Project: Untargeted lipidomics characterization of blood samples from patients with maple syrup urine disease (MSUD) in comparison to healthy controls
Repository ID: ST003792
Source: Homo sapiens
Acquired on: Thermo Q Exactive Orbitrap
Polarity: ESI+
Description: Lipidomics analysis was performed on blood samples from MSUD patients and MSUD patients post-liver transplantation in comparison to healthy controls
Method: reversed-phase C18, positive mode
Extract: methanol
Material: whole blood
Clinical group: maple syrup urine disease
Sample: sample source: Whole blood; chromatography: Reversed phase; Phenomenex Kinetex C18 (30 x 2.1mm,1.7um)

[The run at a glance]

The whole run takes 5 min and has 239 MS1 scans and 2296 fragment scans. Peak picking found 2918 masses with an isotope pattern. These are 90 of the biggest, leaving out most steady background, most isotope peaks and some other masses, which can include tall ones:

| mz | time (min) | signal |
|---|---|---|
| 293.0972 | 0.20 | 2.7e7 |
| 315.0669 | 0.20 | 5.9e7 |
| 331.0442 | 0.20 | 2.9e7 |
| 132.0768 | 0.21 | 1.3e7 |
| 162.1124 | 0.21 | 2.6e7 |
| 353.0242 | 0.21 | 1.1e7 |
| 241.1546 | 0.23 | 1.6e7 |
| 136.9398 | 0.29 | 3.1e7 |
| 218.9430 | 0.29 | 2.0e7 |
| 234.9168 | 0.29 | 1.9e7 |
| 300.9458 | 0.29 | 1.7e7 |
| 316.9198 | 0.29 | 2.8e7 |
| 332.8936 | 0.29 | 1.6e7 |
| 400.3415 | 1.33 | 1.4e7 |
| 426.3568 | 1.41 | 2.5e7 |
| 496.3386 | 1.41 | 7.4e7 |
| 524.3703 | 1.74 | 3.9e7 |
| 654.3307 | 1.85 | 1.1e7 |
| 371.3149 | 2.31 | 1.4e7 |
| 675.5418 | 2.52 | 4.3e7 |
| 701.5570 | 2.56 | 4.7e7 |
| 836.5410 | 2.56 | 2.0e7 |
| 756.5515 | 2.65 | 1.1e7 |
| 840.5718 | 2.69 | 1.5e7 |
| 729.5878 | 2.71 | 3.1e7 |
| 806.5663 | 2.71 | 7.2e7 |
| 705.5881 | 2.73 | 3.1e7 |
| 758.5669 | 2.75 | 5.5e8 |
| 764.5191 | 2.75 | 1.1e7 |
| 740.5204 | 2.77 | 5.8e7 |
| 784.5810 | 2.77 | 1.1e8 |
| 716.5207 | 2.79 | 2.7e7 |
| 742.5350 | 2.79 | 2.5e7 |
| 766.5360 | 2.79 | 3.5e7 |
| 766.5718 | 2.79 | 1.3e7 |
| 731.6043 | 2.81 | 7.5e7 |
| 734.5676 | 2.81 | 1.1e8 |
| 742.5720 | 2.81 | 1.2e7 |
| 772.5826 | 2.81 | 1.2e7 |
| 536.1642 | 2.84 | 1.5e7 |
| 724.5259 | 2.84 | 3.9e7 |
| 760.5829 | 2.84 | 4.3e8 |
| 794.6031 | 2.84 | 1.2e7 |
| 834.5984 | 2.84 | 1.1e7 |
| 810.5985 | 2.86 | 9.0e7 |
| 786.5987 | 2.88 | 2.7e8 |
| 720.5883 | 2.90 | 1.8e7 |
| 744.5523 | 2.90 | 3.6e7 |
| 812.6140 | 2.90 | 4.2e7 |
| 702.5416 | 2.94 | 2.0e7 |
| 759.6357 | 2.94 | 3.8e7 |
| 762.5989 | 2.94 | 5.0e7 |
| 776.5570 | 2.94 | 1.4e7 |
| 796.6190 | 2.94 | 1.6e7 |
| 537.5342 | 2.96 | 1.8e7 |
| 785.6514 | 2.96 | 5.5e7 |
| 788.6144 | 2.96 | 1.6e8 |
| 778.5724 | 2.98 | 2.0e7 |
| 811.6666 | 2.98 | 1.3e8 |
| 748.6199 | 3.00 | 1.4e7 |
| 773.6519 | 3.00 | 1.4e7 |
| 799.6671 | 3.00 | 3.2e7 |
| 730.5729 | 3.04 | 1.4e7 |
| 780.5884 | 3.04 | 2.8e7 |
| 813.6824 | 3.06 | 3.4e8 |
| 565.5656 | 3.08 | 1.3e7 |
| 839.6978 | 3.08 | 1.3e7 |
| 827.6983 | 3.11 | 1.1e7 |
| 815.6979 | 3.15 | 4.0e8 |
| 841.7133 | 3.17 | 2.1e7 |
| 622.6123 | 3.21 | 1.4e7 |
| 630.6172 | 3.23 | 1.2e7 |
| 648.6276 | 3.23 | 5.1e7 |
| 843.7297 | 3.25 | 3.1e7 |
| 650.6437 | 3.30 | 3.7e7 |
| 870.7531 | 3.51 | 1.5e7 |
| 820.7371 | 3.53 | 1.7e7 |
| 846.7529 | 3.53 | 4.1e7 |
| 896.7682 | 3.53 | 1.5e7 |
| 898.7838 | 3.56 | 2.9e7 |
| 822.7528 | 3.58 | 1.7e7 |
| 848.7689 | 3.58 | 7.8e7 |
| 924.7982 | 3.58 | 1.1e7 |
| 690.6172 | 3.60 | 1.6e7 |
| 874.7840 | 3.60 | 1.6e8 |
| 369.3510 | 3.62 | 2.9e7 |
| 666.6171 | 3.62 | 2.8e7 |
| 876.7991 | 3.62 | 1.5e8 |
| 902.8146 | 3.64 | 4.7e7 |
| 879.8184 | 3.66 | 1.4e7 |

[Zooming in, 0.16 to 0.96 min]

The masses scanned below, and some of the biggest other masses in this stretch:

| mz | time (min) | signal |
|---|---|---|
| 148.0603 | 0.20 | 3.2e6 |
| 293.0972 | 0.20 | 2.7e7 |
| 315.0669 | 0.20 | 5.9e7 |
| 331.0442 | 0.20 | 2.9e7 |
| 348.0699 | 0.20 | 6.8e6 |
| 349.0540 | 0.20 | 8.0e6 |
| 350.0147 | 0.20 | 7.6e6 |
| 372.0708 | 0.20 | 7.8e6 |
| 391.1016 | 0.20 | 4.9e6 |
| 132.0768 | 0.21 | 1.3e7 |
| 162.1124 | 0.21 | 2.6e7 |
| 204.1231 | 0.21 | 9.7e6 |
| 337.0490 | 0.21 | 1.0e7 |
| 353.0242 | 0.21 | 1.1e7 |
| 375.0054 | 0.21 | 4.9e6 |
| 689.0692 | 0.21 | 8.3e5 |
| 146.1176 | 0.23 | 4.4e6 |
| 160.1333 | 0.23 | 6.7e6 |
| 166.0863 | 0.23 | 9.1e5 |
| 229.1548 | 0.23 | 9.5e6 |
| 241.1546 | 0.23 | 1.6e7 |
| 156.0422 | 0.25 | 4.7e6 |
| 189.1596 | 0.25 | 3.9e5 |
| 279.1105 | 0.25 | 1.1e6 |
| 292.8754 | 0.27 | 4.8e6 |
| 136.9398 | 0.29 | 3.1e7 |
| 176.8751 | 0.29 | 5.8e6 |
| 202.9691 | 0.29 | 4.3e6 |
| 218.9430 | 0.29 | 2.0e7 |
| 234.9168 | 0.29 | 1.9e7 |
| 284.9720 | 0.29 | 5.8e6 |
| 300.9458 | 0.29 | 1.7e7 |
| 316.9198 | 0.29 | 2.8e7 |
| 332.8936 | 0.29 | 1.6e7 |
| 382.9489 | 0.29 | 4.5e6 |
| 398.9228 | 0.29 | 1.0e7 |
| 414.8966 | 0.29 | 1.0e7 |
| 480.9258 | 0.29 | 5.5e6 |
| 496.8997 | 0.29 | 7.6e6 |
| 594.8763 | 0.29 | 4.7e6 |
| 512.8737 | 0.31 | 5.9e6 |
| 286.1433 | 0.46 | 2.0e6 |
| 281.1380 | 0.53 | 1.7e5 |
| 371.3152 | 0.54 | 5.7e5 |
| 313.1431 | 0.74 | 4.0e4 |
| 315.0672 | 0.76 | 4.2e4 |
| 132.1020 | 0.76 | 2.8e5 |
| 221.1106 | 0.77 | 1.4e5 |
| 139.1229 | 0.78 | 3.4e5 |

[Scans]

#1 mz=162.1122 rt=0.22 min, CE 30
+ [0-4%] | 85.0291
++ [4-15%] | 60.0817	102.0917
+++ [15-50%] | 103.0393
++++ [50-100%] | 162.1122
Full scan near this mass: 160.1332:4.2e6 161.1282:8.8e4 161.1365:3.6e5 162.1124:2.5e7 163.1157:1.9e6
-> Ion formula C7H16NO3+; adduct and structure open. Estimated probability 1.00.
Peaks:
- m/z 60.0817 C3H10N+
- m/z 85.0291 C4H5O2+
- m/z 102.0917 C5H12NO+
- m/z 103.0393 C4H7O3+
- m/z 162.1122 C7H16NO3+ (precursor)

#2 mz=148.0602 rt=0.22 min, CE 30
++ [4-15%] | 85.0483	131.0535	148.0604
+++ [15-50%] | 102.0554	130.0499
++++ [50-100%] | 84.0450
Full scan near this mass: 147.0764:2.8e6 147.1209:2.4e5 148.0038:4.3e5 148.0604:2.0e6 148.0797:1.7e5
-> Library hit: glutamic acid; C5H9NO4; [M+H]+; NC(CCC(=O)O)C(=O)O.
Peaks:
- m/z 84.0450 C4H6NO+
- m/z 102.0554 C4H8NO2+
- m/z 130.0499 C5H8NO3+
- m/z 148.0604 C5H10NO4+ (precursor)

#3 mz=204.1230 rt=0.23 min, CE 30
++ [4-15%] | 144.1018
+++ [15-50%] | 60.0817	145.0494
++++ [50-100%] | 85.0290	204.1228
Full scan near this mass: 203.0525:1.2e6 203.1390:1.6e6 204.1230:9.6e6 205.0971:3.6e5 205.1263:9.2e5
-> Ion formula C9H18NO4+; adduct and structure open. Estimated probability 1.00. Class: Carboxylic acids and derivatives.
Peaks:
- m/z 60.0817 C3H10N+
- m/z 85.0290 C4H5O2+
- m/z 144.1018 C7H14NO2+
- m/z 145.0494 C6H9O4+
- m/z 204.1228 C9H18NO4+ (precursor)

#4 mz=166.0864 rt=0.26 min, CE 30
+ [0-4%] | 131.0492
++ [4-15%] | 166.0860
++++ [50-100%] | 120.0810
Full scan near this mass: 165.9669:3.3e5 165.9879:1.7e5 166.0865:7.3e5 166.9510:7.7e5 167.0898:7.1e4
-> [M+H]+, C9H11NO2, OC(=O)C(N)Cc1ccccc1, Phenylalanine [level 2].
Peaks:
- m/z 120.0810 C8H10N+
- m/z 131.0492 C9H7O+
- m/z 166.0860 C9H12NO2+ (precursor)

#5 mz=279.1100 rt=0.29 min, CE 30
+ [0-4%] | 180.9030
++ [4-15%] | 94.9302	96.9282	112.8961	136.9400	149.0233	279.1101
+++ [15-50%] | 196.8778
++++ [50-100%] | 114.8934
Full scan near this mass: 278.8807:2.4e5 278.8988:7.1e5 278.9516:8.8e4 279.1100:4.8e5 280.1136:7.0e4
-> Ion formula C12H20KN2O3+; adduct and structure open. Another ion of the same compound would help confirm this. Some main peaks are unassigned, so the spectrum may be mixed. The spectrum may be mixed.

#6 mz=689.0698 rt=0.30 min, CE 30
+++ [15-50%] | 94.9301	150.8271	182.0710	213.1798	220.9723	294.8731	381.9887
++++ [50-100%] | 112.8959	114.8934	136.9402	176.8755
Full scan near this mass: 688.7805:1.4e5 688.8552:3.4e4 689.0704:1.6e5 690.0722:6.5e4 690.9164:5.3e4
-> Reads as inorganic or metal-containing ion. Estimated probability 0.65. The spectrum may be mixed.

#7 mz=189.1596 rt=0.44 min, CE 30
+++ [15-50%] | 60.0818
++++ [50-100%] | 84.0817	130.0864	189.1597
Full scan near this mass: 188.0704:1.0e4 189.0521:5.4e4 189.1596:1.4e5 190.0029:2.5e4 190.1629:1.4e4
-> Ion formula C9H21N2O2+; adduct and structure open. Estimated probability 1.00. Class: Carboxylic acids and derivatives.
Peaks:
- m/z 60.0818 C3H10N+
- m/z 84.0817 C5H10N+
- m/z 130.0864 C6H12NO2+
- m/z 189.1597 C9H21N2O2+ (precursor)

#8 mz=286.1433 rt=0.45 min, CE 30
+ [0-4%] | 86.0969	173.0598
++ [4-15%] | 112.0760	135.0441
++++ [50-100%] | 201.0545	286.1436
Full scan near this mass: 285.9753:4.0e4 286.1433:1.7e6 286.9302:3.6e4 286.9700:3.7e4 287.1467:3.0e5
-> Piperine, C17H19NO3, [M+H]+, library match (level 2). SMILES C1CCCCN1C(=O)C=CC=Cc1ccc2c(c1)OCO2.
Peaks:
- m/z 86.0969 C5H12N+
- m/z 112.0760 C6H10NO+
- m/z 135.0441 C8H7O2+
- m/z 173.0598 C11H9O2+
- m/z 201.0545 C12H9O3+
- m/z 286.1436 C17H20NO3+ (precursor)

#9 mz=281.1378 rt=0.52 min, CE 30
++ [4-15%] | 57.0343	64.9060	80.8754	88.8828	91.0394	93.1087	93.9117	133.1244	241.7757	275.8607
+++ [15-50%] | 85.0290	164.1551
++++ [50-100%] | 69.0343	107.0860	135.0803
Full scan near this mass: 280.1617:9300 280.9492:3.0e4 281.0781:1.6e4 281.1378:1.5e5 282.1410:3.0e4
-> Ion formula C15H21O5+; adduct and structure open. Estimated probability 0.99.
Peaks:
- m/z 57.0343 C3H5O+
- m/z 69.0343 C4H5O+
- m/z 85.0290 C4H5O2+
- m/z 91.0394 C3H7O3+
- m/z 107.0860 C8H11+
- m/z 135.0803 C9H11O+

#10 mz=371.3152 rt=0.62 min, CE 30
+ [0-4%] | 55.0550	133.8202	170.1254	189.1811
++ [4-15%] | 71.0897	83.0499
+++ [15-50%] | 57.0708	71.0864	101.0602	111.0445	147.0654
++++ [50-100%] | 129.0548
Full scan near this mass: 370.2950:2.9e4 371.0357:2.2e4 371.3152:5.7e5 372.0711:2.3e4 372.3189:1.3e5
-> Putatively Di(2-ethylhexyl) adipate (C22H42O4, [M+H]+): C(CCC)C(CC)COC(=O)CCCCC(=O)OCC(CC)CCCC. Class: Lipids and lipid-like molecules / Fatty Acyls.
Peaks:
- m/z 55.0550 C4H7+
- m/z 57.0708 C4H9+
- m/z 71.0864 C5H11+
- m/z 83.0499 C5H7O+
- m/z 101.0602 C5H9O2+
- m/z 111.0445 C6H7O2+
- m/z 129.0548 C6H9O3+
- m/z 147.0654 C6H11O4+

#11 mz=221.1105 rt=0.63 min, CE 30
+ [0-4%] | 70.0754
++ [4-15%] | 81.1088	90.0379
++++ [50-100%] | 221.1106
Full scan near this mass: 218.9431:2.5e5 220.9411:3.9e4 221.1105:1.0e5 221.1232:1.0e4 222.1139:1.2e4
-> Best structure, with high confidence: Xylazine, Cc1cccc(C)c1NC1=NCCCS1 (C12H16N2S, [M+H]+). Estimated probability 0.90. Class: Benzene and substituted derivatives.
Candidates for C12H16N2S [M+H]+, with the chance of each:
- Xylazine, Cc1cccc(C)c1NC1=NCCCS1 90%
- none of these 10%
Peaks:
- m/z 90.0379 C3H8NS+
- m/z 221.1106 C12H17N2S+ (precursor)

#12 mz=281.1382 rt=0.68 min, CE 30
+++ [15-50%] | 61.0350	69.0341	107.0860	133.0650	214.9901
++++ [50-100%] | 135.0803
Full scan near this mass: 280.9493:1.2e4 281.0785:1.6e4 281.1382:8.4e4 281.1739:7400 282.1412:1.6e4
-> Ion formula C15H21O5+; adduct and structure open. Estimated probability 0.99.
Candidates for C15H20O5 [M+H]+, with the chance of each:
- C=C(C)C(=O)OC1CC2CC(CC3CCC(=O)O3)C1O2 13%
- C=C(C)C(=O)OC1C2CCC(C3COC(=O)C32)C1OC 6%
- C=C(C)C(=O)OC1C2CCC(C1OC)C1C(=O)OCC21 4%
- none of these 77%
Peaks:
- m/z 69.0341 C4H5O+
- m/z 107.0860 C8H11+
- m/z 133.0650 C9H9O+
- m/z 135.0803 C9H11O+

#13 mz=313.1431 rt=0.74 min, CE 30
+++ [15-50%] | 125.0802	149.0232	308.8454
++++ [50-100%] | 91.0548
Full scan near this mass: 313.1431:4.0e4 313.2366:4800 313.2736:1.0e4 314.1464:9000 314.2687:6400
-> Benzyl butyl phthalate, CCCCOC(=O)c1ccccc1C(=O)OCc1ccccc1 or a close isomer (C19H20O4, [M+H]+). Estimated probability 0.90. Class: Benzene and substituted derivatives.
Peaks:
- m/z 91.0548 C7H7+
- m/z 149.0232 C8H5O3+

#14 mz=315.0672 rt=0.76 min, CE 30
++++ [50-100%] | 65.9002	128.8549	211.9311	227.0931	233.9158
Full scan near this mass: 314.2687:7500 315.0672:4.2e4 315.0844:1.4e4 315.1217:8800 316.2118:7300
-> Reads as inorganic or metal-containing ion. Estimated probability 0.65. The spectrum may be mixed.

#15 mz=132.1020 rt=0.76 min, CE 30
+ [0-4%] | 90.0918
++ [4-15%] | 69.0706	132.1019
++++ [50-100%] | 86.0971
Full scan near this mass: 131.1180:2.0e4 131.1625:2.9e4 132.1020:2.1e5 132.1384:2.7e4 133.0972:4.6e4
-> C6H14NO2+; most likely C6H13NO2 as [M+H]+. No structure assigned. Estimated probability 0.99. Class: Carboxylic acids and derivatives.
Candidates for C6H13NO2 [M+H]+, with the chance of each:
- Leucine, CC(C)CC(N)C(=O)O 27%
- Isoleucine, CCC(C)C(N)C(=O)O 15%
- none of these 58%
Peaks:
- m/z 69.0706 C5H9+
- m/z 86.0971 C5H12N+
- m/z 132.1019 C6H14NO2+ (precursor)

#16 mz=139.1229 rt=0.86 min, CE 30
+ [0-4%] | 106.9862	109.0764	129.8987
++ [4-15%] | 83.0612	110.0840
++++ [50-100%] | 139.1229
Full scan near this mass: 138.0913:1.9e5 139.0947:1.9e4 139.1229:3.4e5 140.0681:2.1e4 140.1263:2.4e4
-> C8H15N2+; most likely C8H14N2 as [M+H]+. No structure assigned. Estimated probability 0.81.
Peaks:
- m/z 83.0612 C4H7N2+
- m/z 109.0764 C6H9N2+
- m/z 139.1229 C8H15N2+ (precursor)

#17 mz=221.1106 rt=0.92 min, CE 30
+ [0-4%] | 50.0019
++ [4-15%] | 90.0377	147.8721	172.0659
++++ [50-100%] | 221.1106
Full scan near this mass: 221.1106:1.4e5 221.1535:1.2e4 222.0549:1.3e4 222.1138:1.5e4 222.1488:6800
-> Best structure, with high confidence: Xylazine, Cc1cccc(C)c1NC1=NCCCS1 (C12H16N2S, [M+H]+). Estimated probability 0.90.
Candidates for C12H16N2S [M+H]+, with the chance of each:
- Xylazine, Cc1cccc(C)c1NC1=NCCCS1 90%
- none of these 10%
Peaks:
- m/z 50.0019 C3N+
- m/z 90.0377 C3H8NS+
- m/z 221.1106 C12H17N2S+ (precursor)

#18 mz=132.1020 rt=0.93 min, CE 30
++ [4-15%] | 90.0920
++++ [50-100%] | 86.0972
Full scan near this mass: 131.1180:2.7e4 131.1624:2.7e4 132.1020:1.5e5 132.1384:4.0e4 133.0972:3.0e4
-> C6H14NO2+; most likely C6H13NO2 as [M+H]+. No structure assigned. Estimated probability 0.99. Class: Carboxylic acids and derivatives.
Candidates for C6H13NO2 [M+H]+, with the chance of each:
- Leucine, CC(C)CC(N)C(=O)O 27%
- Isoleucine, CCC(C)C(N)C(=O)O 15%
- none of these 58%
Peaks:
- m/z 86.0972 C5H12N+
- m/z 90.0920 C4H12NO+

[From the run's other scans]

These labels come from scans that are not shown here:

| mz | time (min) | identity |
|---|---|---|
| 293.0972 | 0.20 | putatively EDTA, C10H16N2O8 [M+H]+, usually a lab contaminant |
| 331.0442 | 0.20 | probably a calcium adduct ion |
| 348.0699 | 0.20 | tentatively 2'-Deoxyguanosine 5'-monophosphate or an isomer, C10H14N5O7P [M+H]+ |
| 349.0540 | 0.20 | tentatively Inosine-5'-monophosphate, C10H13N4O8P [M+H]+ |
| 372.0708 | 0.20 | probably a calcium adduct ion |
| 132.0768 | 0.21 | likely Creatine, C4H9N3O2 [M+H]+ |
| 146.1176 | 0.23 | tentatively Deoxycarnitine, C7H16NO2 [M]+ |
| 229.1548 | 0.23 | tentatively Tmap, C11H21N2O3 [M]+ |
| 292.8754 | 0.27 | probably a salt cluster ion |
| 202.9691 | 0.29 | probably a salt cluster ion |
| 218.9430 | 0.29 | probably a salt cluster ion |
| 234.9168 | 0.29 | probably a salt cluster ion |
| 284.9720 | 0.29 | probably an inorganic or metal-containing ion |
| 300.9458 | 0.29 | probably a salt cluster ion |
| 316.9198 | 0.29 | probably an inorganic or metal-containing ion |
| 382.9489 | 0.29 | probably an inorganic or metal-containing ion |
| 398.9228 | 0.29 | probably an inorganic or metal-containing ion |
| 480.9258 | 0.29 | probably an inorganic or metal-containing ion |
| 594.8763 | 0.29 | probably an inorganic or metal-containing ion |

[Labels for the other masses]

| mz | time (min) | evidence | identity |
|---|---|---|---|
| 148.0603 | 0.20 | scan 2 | putatively glutamic acid, C5H9NO4 [M+H]+ |
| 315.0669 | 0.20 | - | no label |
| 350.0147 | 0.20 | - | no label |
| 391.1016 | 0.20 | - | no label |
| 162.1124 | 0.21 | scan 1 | C7H16NO3+ |
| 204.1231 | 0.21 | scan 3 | C9H18NO4+ |
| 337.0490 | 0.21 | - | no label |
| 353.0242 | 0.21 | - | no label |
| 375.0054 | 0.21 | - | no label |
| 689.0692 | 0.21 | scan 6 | probably an inorganic or metal-containing ion |
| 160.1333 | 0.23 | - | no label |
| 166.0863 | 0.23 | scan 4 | putatively Phenylalanine, C9H11NO2 [M+H]+ |
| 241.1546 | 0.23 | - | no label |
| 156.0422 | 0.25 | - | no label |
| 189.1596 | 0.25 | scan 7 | C9H21N2O2+ |
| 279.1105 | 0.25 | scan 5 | probably C12H20KN2O3+ (the spectrum may be mixed) |
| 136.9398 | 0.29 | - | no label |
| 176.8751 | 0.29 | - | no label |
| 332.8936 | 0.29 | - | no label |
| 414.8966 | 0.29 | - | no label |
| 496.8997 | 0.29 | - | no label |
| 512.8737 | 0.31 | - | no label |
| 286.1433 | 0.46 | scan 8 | putatively Piperine, C17H19NO3 [M+H]+ |
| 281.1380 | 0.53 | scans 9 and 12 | C15H21O5+ |
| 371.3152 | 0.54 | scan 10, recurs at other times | putatively Di(2-ethylhexyl) adipate, C22H42O4 [M+H]+, usually a lab contaminant (perhaps background, or a peak's tail) |
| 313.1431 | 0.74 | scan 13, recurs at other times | Benzyl butyl phthalate or an isomer, C19H20O4 [M+H]+, usually a lab contaminant (perhaps background, or a peak's tail) |
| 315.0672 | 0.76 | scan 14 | probably an inorganic or metal-containing ion |
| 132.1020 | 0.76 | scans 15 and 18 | probably C6H13NO2 [M+H]+ |
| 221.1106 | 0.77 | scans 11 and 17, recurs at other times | Xylazine, C12H16N2S [M+H]+ (perhaps background, or a peak's tail) |
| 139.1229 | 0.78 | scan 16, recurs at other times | probably C8H14N2 [M+H]+ (perhaps background, or a peak's tail) |